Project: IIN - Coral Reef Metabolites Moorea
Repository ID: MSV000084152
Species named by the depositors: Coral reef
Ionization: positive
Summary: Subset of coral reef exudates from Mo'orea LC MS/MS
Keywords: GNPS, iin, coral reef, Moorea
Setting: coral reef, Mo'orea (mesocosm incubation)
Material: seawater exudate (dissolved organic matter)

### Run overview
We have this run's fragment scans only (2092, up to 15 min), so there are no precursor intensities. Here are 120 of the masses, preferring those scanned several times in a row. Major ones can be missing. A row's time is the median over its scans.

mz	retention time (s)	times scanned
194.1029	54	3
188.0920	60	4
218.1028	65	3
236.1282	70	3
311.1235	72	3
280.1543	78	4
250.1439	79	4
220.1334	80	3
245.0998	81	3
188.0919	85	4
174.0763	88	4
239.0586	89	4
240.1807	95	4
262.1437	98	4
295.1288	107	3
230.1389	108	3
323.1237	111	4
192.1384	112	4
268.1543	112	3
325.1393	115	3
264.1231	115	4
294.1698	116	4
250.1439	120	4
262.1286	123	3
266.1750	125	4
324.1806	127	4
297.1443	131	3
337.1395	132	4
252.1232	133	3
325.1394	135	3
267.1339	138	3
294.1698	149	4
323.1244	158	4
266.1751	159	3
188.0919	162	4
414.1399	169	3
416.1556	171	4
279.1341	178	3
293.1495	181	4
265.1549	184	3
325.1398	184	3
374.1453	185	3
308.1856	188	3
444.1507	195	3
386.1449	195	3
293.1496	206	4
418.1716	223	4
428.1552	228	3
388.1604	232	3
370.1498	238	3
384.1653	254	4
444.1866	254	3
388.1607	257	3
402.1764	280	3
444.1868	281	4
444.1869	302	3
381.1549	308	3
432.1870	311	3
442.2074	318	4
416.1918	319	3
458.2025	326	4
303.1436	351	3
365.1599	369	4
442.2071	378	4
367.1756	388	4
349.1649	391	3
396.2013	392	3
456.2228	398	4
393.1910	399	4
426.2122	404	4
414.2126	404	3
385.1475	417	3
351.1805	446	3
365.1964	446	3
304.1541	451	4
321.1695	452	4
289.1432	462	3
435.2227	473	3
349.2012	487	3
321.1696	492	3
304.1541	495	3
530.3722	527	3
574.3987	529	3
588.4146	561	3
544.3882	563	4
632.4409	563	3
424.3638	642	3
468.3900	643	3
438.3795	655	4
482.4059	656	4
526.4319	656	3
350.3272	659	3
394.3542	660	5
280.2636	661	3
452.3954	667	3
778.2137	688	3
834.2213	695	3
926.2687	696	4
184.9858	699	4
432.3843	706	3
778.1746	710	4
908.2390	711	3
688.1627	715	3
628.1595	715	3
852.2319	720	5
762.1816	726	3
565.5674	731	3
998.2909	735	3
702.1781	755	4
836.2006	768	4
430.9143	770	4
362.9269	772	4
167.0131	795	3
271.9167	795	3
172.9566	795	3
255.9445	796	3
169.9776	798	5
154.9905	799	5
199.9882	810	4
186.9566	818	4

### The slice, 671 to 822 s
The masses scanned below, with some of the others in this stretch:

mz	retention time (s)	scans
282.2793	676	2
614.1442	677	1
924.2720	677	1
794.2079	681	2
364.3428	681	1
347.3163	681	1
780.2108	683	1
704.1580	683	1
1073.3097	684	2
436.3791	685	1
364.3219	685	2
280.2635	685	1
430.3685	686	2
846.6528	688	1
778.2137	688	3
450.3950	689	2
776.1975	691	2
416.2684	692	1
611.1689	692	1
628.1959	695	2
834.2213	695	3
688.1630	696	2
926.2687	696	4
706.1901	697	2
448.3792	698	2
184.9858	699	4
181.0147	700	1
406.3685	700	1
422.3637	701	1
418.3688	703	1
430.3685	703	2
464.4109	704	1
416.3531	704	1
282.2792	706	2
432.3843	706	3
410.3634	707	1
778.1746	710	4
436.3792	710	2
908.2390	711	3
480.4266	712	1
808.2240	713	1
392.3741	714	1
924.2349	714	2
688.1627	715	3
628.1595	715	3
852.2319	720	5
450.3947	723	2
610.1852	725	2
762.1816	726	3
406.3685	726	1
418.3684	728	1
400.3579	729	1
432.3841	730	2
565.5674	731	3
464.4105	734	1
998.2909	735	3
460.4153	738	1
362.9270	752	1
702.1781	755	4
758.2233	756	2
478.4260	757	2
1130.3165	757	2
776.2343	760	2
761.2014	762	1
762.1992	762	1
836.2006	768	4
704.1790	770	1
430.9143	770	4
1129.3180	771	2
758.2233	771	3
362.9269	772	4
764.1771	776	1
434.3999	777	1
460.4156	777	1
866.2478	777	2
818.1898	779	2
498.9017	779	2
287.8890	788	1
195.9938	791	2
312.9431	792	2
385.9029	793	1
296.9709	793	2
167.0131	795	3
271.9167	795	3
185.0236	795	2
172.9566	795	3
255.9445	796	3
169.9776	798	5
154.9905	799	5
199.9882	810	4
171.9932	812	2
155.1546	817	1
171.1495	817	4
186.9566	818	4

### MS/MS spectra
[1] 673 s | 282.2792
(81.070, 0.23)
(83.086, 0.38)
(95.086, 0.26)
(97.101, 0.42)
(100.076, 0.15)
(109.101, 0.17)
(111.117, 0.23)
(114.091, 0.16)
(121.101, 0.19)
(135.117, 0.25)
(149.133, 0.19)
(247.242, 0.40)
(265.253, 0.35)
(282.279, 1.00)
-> Composition C18H36NO+; not identified further. Estimated probability 1.00. Class: Fatty Acyls.
Assigned peaks:
- 282.279: precursor
- 265.253: C18H33O+ loss of NH3
- 247.242: C18H31+ loss of H2O + NH3
- 149.133: C11H17+
- 135.117: C10H15+
- 121.101: C9H13+
- 114.091: C6H12NO+
- 111.117: C8H15+
- 109.101: C8H13+
- 100.076: C5H10NO+
- 97.101: C7H13+
- 95.086: C7H11+
- 83.086: C6H11+
- 81.070: C6H9+

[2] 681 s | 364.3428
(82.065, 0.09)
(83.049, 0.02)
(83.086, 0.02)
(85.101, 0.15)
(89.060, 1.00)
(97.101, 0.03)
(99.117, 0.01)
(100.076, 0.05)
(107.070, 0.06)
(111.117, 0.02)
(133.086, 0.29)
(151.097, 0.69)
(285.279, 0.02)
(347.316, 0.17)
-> [M+NH4]+ of C20H42O4; a weak lead is 2-[2-(2-tetradecoxyethoxy)ethoxy]ethanol, CCCCCCCCCCCCCCOCCOCCOCCO or something close to it. Estimated probability 0.61. Class: Organooxygen compounds.
Assigned peaks:
- 347.316: C20H43O4+ loss of NH3
- 151.097: C6H15O4+
- 107.070: C4H11O3+
- 85.101: C6H13+

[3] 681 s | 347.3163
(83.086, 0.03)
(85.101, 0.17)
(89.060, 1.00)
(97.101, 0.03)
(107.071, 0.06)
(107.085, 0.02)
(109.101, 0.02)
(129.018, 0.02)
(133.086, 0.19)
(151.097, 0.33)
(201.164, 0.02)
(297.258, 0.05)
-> Appears at about the same time as scan 2, and together they fit one molecule, C20H42O4, as [M+NH4]+ there and [M+H]+ here. That would make the ion C20H43O4+.
Assigned peaks:
- 151.097: C6H15O4+
- 107.071: C4H11O3+
- 85.101: C6H13+

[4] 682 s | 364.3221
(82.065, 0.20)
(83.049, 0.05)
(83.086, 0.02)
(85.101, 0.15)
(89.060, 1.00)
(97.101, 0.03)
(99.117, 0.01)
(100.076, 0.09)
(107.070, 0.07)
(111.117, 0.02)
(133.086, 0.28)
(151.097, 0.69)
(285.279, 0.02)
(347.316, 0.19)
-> Composition C23H42NO2+; not identified further. A better scan would help confirm this. Estimated probability 0.96.
Assigned peaks:
- 100.076: C5H10NO+
- 85.101: C6H13+
- 83.049: C5H7O+
- 82.065: C5H8N+

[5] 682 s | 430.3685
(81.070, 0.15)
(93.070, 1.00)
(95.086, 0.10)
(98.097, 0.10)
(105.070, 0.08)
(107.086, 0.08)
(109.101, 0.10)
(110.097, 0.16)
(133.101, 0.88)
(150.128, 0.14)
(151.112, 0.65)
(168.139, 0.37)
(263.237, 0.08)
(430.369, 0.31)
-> Composition C28H48NO2+; not identified further. Estimated probability 1.00.
Assigned peaks:
- 430.369: precursor
- 263.237: C18H31O+
- 168.139: C10H18NO+
- 151.112: C10H15O+
- 150.128: C10H16N+
- 133.101: C10H13+
- 110.097: C7H12N+
- 109.101: C8H13+
- 107.086: C8H11+
- 105.070: C8H9+
- 98.097: C6H12N+
- 95.086: C7H11+
- 93.070: C7H9+
- 81.070: C6H9+

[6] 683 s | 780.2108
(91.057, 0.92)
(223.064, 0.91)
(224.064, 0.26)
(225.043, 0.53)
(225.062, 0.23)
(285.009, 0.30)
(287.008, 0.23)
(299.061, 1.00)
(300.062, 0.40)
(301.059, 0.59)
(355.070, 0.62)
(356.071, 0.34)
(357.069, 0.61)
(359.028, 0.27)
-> Likely siloxane background ion. Estimated probability 0.95.

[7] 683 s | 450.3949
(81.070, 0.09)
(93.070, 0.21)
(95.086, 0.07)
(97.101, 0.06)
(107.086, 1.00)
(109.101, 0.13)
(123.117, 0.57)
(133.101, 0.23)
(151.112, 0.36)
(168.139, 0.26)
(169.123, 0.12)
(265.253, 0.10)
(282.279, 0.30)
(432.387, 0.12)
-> Ion formula probably C28H52NO3+. Estimated probability 0.81.
Assigned peaks:
- 282.279: C18H36NO+
- 265.253: C18H33O+
- 169.123: C10H17O2+
- 168.139: C10H18NO+
- 151.112: C10H15O+
- 133.101: C10H13+
- 123.117: C9H15+
- 109.101: C8H13+
- 107.086: C8H11+
- 97.101: C7H13+
- 95.086: C7H11+
- 93.070: C7H9+
- 81.070: C6H9+

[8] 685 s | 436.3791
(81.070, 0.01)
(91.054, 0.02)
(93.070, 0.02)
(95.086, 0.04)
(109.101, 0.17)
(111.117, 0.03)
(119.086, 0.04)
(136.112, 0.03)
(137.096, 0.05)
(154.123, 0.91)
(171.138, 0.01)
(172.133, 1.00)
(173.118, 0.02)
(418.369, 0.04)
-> Likely formula C27H49NO3 ([M+H]+, ion C27H50NO3+). Estimated probability 0.93.
Assigned peaks:
- 172.133: C9H18NO2+
- 154.123: C9H16NO+
- 137.096: C9H13O+
- 109.101: C8H13+

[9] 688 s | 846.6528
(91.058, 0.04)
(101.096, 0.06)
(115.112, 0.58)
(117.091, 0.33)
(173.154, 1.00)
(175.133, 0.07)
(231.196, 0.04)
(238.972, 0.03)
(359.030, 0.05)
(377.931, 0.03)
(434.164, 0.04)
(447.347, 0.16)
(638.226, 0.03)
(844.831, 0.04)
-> Likely formula C43H88O14 ([M+NH4]+, ion C43H92NO14+). Estimated probability 0.83. Class: Organooxygen compounds.
Assigned peaks:
- 447.347: C28H47O4+
- 231.196: C13H27O3+
- 175.133: C9H19O3+
- 173.154: C10H21O2+
- 117.091: C6H13O2+
- 115.112: C7H15O+
- 101.096: C6H13O+
Possible structures for C43H88O14 [M+NH4]+ (probability):
- CCCCOCC(C)OCC(C)OCC(C)OCC(C)OCC(C)OCC(C)OCC(C)OCC(C)OCC(C)OCC(C)OCC(C)OCC(C)OCC(C)O (in silico): 0.17
- CCCCOC(C)COC(C)COC(C)COC(C)COC(C)COC(C)COC(C)COC(C)COC(C)COC(C)COC(C)COC(C)COC(C)CO: 0.09
- none of these: 0.74

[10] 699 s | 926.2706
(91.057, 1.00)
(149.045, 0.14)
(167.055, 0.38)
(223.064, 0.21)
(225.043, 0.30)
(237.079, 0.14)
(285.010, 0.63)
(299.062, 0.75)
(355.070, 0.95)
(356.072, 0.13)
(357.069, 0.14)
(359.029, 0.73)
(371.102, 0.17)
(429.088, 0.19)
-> Likely siloxane background ion. Estimated probability 0.95.

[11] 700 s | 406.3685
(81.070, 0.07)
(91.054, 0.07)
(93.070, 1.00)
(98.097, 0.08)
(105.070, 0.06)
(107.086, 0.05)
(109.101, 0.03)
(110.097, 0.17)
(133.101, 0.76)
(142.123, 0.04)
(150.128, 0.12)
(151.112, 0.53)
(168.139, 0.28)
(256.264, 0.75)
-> Composition C26H48NO2+; not identified further. Estimated probability 0.96.
Assigned peaks:
- 256.264: C16H34NO+
- 168.139: C10H18NO+
- 151.112: C10H15O+
- 150.128: C10H16N+
- 133.101: C10H13+
- 110.097: C7H12N+
- 107.086: C8H11+
- 105.070: C8H9+
- 98.097: C6H12N+
- 93.070: C7H9+
- 91.054: C7H7+
- 81.070: C6H9+

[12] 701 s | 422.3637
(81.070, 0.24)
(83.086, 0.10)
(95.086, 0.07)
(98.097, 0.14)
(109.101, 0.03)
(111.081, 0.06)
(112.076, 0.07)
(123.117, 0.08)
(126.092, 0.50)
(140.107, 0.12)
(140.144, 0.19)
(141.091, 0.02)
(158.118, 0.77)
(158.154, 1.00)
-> Likely formula C26H47NO3 ([M+H]+, ion C26H48NO3+). Estimated probability 0.87.
Assigned peaks:
- 158.154: C9H20NO+
- 158.118: C8H16NO2+
- 140.144: C9H18N+
- 140.107: C8H14NO+
- 126.092: C7H12NO+
- 123.117: C9H15+
- 112.076: C6H10NO+
- 111.081: C7H11O+
- 98.097: C6H12N+
- 95.086: C7H11+
- 83.086: C6H11+
- 81.070: C6H9+

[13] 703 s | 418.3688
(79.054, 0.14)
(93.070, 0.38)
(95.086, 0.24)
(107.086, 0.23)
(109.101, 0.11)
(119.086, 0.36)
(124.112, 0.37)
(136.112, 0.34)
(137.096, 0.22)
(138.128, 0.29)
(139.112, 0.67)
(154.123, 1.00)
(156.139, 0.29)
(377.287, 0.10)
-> Ion formula probably C27H48NO2+. Estimated probability 0.88.
Assigned peaks:
- 156.139: C9H18NO+
- 154.123: C9H16NO+
- 139.112: C9H15O+
- 138.128: C9H16N+
- 137.096: C9H13O+
- 136.112: C9H14N+
- 124.112: C8H14N+
- 119.086: C9H11+
- 109.101: C8H13+
- 107.086: C8H11+
- 95.086: C7H11+
- 93.070: C7H9+
- 79.054: C6H7+

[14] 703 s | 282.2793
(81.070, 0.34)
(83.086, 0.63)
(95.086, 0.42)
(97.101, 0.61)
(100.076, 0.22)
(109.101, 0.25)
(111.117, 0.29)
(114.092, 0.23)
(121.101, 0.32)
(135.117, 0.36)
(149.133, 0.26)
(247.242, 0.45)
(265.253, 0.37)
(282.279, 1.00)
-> Composition C18H36NO+; not identified further. Estimated probability 1.00. Class: Fatty Acyls.
Assigned peaks:
- 282.279: precursor
- 265.253: C18H33O+ loss of NH3
- 247.242: C18H31+ loss of H2O + NH3
- 149.133: C11H17+
- 135.117: C10H15+
- 121.101: C9H13+
- 114.092: C6H12NO+
- 111.117: C8H15+
- 109.101: C8H13+
- 100.076: C5H10NO+
- 97.101: C7H13+
- 95.086: C7H11+
- 83.086: C6H11+
- 81.070: C6H9+

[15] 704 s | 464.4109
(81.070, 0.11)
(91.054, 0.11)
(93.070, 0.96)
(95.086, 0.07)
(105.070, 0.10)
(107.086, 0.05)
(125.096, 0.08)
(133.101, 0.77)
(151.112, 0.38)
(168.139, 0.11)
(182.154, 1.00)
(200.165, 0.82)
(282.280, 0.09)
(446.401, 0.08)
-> Likely formula C29H53NO3 ([M+H]+, ion C29H54NO3+). Estimated probability 0.85.
Assigned peaks:
- 446.401: C29H52NO2+ loss of H2O
- 282.280: C18H36NO+
- 200.165: C11H22NO2+
- 182.154: C11H20NO+
- 168.139: C10H18NO+
- 151.112: C10H15O+
- 133.101: C10H13+
- 125.096: C8H13O+
- 107.086: C8H11+
- 105.070: C8H9+
- 95.086: C7H11+
- 93.070: C7H9+
- 91.054: C7H7+
- 81.070: C6H9+

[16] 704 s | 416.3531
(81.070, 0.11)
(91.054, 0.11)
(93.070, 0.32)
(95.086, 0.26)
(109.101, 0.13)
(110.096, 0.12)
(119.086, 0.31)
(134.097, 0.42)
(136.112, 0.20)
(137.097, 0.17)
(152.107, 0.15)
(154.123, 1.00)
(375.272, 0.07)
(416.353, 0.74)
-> Composition C27H46NO2+; not identified further. Estimated probability 1.00.
Assigned peaks:
- 416.353: precursor
- 154.123: C9H16NO+
- 152.107: C9H14NO+
- 137.097: C9H13O+
- 136.112: C9H14N+
- 134.097: C9H12N+
- 119.086: C9H11+
- 110.096: C7H12N+
- 109.101: C8H13+
- 95.086: C7H11+
- 93.070: C7H9+
- 91.054: C7H7+
- 81.070: C6H9+

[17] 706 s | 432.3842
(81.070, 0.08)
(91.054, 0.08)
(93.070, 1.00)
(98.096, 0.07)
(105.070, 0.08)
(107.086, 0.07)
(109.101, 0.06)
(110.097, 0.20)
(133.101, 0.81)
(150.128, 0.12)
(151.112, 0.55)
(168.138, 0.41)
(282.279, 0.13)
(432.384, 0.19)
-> Composition C28H50NO2+; not identified further. Estimated probability 0.95.
Assigned peaks:
- 432.384: precursor
- 282.279: C18H36NO+
- 168.138: C10H18NO+
- 151.112: C10H15O+
- 150.128: C10H16N+
- 133.101: C10H13+
- 110.097: C7H12N+
- 109.101: C8H13+
- 107.086: C8H11+
- 105.070: C8H9+
- 98.096: C6H12N+
- 93.070: C7H9+
- 91.054: C7H7+
- 81.070: C6H9+

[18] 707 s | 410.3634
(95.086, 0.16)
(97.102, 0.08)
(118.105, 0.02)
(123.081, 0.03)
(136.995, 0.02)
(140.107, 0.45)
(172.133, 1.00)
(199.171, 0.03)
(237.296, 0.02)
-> Likely formula C25H47NO3 ([M+H]+, ion C25H48NO3+). Estimated probability 0.92.
Assigned peaks:
- 172.133: C9H18NO2+
- 140.107: C8H14NO+
- 97.102: C7H13+
- 95.086: C7H11+

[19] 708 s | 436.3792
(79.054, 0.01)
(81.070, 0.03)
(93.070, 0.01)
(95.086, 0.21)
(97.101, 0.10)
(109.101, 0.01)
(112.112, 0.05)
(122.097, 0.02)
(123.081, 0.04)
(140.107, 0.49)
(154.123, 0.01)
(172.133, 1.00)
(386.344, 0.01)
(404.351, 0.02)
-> Likely formula C27H49NO3 ([M+H]+, ion C27H50NO3+). Estimated probability 0.97.
Assigned peaks:
- 172.133: C9H18NO2+
- 140.107: C8H14NO+
- 123.081: C8H11O+
- 112.112: C7H14N+
- 97.101: C7H13+
- 95.086: C7H11+

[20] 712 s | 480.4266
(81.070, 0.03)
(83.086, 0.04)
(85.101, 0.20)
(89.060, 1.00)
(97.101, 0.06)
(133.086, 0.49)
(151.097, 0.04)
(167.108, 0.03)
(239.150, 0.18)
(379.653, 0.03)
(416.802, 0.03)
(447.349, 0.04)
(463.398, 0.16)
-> Likely formula C26H54O6 ([M+NH4]+, ion C26H58NO6+). Estimated probability 0.95. Class: Organooxygen compounds.
Assigned peaks:
- 463.398: C26H55O6+ loss of NH3
- 239.150: C10H23O6+
- 97.101: C7H13+
- 85.101: C6H13+
Possible structures for C26H54O6 [M+NH4]+ (probability):
- 2-[2-[2-[2-(2-hexadecoxyethoxy)ethoxy]ethoxy]ethoxy]ethanol, CCCCCCCCCCCCCCCCOCCOCCOCCOCCOCCO: 0.48
- none of these: 0.52

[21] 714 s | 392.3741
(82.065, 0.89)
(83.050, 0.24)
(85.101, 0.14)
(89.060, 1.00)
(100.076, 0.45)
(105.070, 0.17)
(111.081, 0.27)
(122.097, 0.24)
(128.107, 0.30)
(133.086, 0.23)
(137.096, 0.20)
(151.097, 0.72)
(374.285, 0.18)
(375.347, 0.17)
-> Composition C22H50NO4+; not identified further. Estimated probability 0.93.
Assigned peaks:
- 375.347: C22H47O4+ loss of NH3
- 151.097: C6H15O4+
- 137.096: C9H13O+
- 111.081: C7H11O+
- 105.070: C8H9+
- 85.101: C6H13+
- 83.050: C5H7O+

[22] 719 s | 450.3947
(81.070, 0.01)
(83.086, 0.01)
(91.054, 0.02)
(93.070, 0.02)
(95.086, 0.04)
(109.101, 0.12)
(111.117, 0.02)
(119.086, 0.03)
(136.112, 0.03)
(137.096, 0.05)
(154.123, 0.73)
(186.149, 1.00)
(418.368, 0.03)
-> Likely formula C28H51NO3 ([M+H]+, ion C28H52NO3+). Estimated probability 0.99. Class: Fatty Acyls.
Assigned peaks:
- 186.149: C10H20NO2+
- 154.123: C9H16NO+
- 137.096: C9H13O+
- 109.101: C8H13+
Possible structures for C28H51NO3 [M+H]+ (probability):
- CCCCCCCCC=CCCCCCCCC(=O)NCC1(CC(=O)OC)CCCCC1 (in silico): 0.15
- none of these: 0.85

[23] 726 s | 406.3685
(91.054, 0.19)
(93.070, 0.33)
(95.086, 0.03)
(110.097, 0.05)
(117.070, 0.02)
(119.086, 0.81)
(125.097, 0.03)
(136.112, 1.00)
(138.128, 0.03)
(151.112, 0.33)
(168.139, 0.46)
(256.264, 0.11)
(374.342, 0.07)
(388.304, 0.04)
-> Composition C26H48NO2+; not identified further. Estimated probability 0.98.
Assigned peaks:
- 374.342: C25H44NO+ loss of CH4O
- 256.264: C16H34NO+
- 168.139: C10H18NO+
- 151.112: C10H15O+
- 136.112: C9H14N+
- 119.086: C9H11+
- 110.097: C7H12N+
- 93.070: C7H9+
- 91.054: C7H7+

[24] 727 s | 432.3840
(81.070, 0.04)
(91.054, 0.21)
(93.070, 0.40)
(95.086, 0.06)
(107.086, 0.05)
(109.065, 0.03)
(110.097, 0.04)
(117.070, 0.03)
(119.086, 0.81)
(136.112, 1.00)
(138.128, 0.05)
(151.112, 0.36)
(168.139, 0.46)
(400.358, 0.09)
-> Likely formula C28H49NO2 ([M+H]+, ion C28H50NO2+). Estimated probability 0.73.
Assigned peaks:
- 400.358: C27H46NO+ loss of CH4O
- 168.139: C10H18NO+
- 151.112: C10H15O+
- 138.128: C9H16N+
- 136.112: C9H14N+
- 119.086: C9H11+
- 110.097: C7H12N+
- 107.086: C8H11+
- 95.086: C7H11+
- 93.070: C7H9+
- 91.054: C7H7+
- 81.070: C6H9+

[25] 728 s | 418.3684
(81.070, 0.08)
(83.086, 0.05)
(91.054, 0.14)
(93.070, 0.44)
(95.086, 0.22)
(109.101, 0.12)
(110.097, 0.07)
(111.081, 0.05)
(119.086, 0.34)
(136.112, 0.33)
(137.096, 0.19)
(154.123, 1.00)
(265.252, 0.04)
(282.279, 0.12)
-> Ion formula probably C27H48NO2+. Estimated probability 0.60.
Assigned peaks:
- 282.279: C18H36NO+
- 154.123: C9H16NO+
- 137.096: C9H13O+
- 136.112: C9H14N+
- 119.086: C9H11+
- 111.081: C7H11O+
- 110.097: C7H12N+
- 109.101: C8H13+
- 95.086: C7H11+
- 93.070: C7H9+
- 91.054: C7H7+
- 83.086: C6H11+
- 81.070: C6H9+

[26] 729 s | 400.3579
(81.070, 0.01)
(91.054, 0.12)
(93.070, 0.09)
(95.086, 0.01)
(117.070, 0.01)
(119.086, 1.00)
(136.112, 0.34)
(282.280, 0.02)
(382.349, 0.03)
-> Composition C27H46NO+; not identified further. Estimated probability 1.00.
Assigned peaks:
- 136.112: C9H14N+
- 119.086: C9H11+
- 93.070: C7H9+
- 91.054: C7H7+

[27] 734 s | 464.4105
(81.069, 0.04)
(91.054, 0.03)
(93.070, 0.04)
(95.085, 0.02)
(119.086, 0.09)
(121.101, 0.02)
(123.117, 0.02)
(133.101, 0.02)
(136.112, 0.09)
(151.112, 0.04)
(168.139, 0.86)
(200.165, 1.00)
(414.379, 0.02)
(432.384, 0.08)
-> Composition C29H54NO3+; not identified further. Estimated probability 0.98.
Assigned peaks:
- 432.384: C28H50NO2+ loss of CH4O
- 200.165: C11H22NO2+
- 168.139: C10H18NO+
- 136.112: C9H14N+
- 119.086: C9H11+
- 81.069: C6H9+

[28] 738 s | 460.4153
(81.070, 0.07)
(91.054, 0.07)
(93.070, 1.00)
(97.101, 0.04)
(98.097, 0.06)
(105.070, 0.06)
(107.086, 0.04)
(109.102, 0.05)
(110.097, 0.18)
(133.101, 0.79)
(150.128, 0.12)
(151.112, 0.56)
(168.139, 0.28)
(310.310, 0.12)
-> Composition C30H54NO2+; not identified further. Estimated probability 0.97.
Assigned peaks:
- 310.310: C20H40NO+
- 168.139: C10H18NO+
- 151.112: C10H15O+
- 150.128: C10H16N+
- 133.101: C10H13+
- 110.097: C7H12N+
- 109.102: C8H13+
- 107.086: C8H11+
- 105.070: C8H9+
- 98.097: C6H12N+
- 97.101: C7H13+
- 93.070: C7H9+
- 91.054: C7H7+
- 81.070: C6H9+

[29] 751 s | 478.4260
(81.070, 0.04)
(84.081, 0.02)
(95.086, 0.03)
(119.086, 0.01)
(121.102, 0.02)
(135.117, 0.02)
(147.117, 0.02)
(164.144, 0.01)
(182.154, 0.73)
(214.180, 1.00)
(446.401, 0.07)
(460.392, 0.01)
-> Likely formula C30H55NO3 ([M+H]+, ion C30H56NO3+). Estimated probability 0.95.
Assigned peaks:
- 446.401: C29H52NO2+ loss of CH4O
- 214.180: C12H24NO2+
- 182.154: C11H20NO+
- 81.070: C6H9+

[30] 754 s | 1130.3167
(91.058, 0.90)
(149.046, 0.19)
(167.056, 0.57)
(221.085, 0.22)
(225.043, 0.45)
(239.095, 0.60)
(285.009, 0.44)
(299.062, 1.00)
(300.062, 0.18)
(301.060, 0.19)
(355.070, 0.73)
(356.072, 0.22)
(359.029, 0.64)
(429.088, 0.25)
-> Likely siloxane background ion. Estimated probability 0.95.

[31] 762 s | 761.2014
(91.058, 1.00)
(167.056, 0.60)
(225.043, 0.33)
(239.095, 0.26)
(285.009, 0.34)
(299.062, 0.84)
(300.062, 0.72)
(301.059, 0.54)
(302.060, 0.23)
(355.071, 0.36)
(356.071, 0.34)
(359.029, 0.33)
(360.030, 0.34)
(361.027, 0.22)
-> No confident formula. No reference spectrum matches.

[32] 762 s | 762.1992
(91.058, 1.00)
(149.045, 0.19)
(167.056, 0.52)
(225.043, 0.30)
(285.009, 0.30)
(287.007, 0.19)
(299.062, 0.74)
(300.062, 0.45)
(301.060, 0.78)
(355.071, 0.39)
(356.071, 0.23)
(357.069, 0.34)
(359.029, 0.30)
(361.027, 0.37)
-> No confident formula. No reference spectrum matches.

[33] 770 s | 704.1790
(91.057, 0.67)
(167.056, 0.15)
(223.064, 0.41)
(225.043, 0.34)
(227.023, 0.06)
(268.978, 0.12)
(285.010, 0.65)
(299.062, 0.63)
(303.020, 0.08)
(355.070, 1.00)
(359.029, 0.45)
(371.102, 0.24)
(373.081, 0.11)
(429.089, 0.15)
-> Likely siloxane background ion. Estimated probability 0.95.

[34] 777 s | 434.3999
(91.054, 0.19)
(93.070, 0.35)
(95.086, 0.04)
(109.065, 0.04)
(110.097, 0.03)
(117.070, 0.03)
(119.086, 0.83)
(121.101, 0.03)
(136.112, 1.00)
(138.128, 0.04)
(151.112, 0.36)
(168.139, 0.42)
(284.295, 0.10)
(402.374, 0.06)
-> Composition C28H52NO2+; not identified further. Estimated probability 0.96.
Assigned peaks:
- 402.374: C27H48NO+ loss of CH4O
- 284.295: C18H38NO+
- 168.139: C10H18NO+
- 151.112: C10H15O+
- 138.128: C9H16N+
- 136.112: C9H14N+
- 119.086: C9H11+
- 109.065: C7H9O+
- 93.070: C7H9+
- 91.054: C7H7+

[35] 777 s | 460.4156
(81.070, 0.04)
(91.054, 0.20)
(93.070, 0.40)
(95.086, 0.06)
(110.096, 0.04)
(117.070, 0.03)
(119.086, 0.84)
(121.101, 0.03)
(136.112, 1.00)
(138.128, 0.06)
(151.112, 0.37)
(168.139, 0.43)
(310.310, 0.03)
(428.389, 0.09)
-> Composition C30H54NO2+; not identified further. Estimated probability 0.97.
Assigned peaks:
- 428.389: C29H50NO+ loss of CH4O
- 168.139: C10H18NO+
- 151.112: C10H15O+
- 138.128: C9H16N+
- 136.112: C9H14N+
- 119.086: C9H11+
- 95.086: C7H11+
- 93.070: C7H9+
- 91.054: C7H7+

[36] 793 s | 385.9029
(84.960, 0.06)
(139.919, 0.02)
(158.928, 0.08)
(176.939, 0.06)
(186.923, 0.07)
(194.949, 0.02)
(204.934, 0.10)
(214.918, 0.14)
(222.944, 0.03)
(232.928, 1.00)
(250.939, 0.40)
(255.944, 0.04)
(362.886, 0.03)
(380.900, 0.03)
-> Likely inorganic or metal-containing ion. Estimated probability 0.80.

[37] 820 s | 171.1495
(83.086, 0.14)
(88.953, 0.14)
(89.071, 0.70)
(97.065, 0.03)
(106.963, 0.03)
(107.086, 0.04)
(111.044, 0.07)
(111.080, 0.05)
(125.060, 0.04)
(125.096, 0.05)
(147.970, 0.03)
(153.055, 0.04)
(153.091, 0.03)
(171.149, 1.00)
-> Likely formula C9H18N2O ([M+H]+, ion C9H19N2O+). Estimated probability 0.96.
Assigned peaks:
- 171.149: precursor
- 125.096: C8H13O+ loss of CH6N2
- 111.080: C7H11O+ loss of C2H8N2
- 107.086: C8H11+
- 97.065: C6H9O+ loss of C3H10N2
- 89.071: C3H9N2O+ loss of C6H10
- 83.086: C6H11+ loss of C3H8N2O

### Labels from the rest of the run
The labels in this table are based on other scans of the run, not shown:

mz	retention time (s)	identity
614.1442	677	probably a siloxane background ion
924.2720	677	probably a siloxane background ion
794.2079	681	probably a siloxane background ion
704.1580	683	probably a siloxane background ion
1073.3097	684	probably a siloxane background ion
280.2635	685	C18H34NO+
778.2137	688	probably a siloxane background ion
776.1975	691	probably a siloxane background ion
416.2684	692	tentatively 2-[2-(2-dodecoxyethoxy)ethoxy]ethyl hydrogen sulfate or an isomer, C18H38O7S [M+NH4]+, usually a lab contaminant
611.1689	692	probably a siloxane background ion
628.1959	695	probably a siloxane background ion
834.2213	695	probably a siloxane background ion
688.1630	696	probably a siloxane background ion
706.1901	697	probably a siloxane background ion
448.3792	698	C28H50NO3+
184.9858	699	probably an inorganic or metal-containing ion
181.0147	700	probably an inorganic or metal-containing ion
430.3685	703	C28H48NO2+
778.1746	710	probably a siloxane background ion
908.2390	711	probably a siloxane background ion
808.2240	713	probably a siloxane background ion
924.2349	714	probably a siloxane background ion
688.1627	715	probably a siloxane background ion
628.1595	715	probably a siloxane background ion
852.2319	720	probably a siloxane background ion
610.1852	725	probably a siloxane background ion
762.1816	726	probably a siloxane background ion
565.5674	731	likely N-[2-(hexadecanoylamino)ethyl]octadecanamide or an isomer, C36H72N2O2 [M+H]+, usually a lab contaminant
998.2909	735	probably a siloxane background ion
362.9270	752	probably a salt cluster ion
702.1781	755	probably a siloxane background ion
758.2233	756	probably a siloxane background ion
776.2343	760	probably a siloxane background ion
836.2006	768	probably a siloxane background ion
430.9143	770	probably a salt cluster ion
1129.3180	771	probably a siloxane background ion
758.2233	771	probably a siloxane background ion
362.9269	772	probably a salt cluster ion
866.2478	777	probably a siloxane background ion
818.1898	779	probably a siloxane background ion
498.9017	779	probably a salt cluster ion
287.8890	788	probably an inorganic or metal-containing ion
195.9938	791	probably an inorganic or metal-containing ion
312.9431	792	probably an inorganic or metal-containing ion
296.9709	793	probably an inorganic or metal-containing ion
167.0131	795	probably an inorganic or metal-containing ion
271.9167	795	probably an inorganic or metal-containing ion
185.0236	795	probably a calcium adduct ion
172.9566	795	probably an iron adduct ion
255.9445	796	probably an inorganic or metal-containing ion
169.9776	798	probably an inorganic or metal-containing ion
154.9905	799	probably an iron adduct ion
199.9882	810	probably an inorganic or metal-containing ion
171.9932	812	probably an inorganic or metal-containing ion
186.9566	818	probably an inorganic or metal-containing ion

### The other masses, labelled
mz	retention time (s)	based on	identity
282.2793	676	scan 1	C18H36NO+
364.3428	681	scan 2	tentatively 2-[2-(2-tetradecoxyethoxy)ethoxy]ethanol or an isomer, C20H42O4 [M+NH4]+, usually a lab contaminant
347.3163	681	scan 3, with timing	probably [M+H]+ of the molecule that gives 364.3428 (tentatively 2-[2-(2-tetradecoxyethoxy)ethoxy]ethanol or an isomer), usually a lab contaminant
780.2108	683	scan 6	probably a siloxane background ion
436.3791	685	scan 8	probably C27H49NO3 [M+H]+
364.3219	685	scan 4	probably C23H42NO2+
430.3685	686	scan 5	C28H48NO2+
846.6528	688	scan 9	probably C43H88O14 [M+NH4]+
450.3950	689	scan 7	tentatively C28H52NO3+
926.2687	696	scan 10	probably a siloxane background ion
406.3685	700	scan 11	C26H48NO2+
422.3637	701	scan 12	probably C26H47NO3 [M+H]+
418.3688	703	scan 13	tentatively C27H48NO2+
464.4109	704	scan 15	probably C29H53NO3 [M+H]+
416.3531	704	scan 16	C27H46NO2+
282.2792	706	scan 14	C18H36NO+
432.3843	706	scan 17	C28H50NO2+
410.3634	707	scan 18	probably C25H47NO3 [M+H]+
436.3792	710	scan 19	probably C27H49NO3 [M+H]+
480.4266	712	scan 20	probably C26H54O6 [M+NH4]+
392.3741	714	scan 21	C22H50NO4+
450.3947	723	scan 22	probably C28H51NO3 [M+H]+
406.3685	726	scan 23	C26H48NO2+
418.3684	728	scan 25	tentatively C27H48NO2+
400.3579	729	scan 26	C27H46NO+
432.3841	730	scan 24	probably C28H49NO2 [M+H]+
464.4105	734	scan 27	C29H54NO3+
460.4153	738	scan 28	C30H54NO2+
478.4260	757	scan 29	probably C30H55NO3 [M+H]+
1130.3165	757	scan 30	probably a siloxane background ion
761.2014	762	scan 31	no label
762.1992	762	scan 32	no label
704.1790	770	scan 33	probably a siloxane background ion
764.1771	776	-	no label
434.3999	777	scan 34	C28H52NO2+
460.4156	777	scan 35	C30H54NO2+
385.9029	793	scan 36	probably an inorganic or metal-containing ion
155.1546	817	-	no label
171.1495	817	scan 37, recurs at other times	probably C9H18N2O [M+H]+ (perhaps background, or a peak's tail)

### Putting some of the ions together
- At 681 s, 2 masses probably come from one molecule, tentatively 2-[2-(2-tetradecoxyethoxy)ethoxy]ethanol or an isomer (C20H42O4), usually a lab contaminant: 364.3428 [M+NH4]+ and 347.3163 [M+H]+.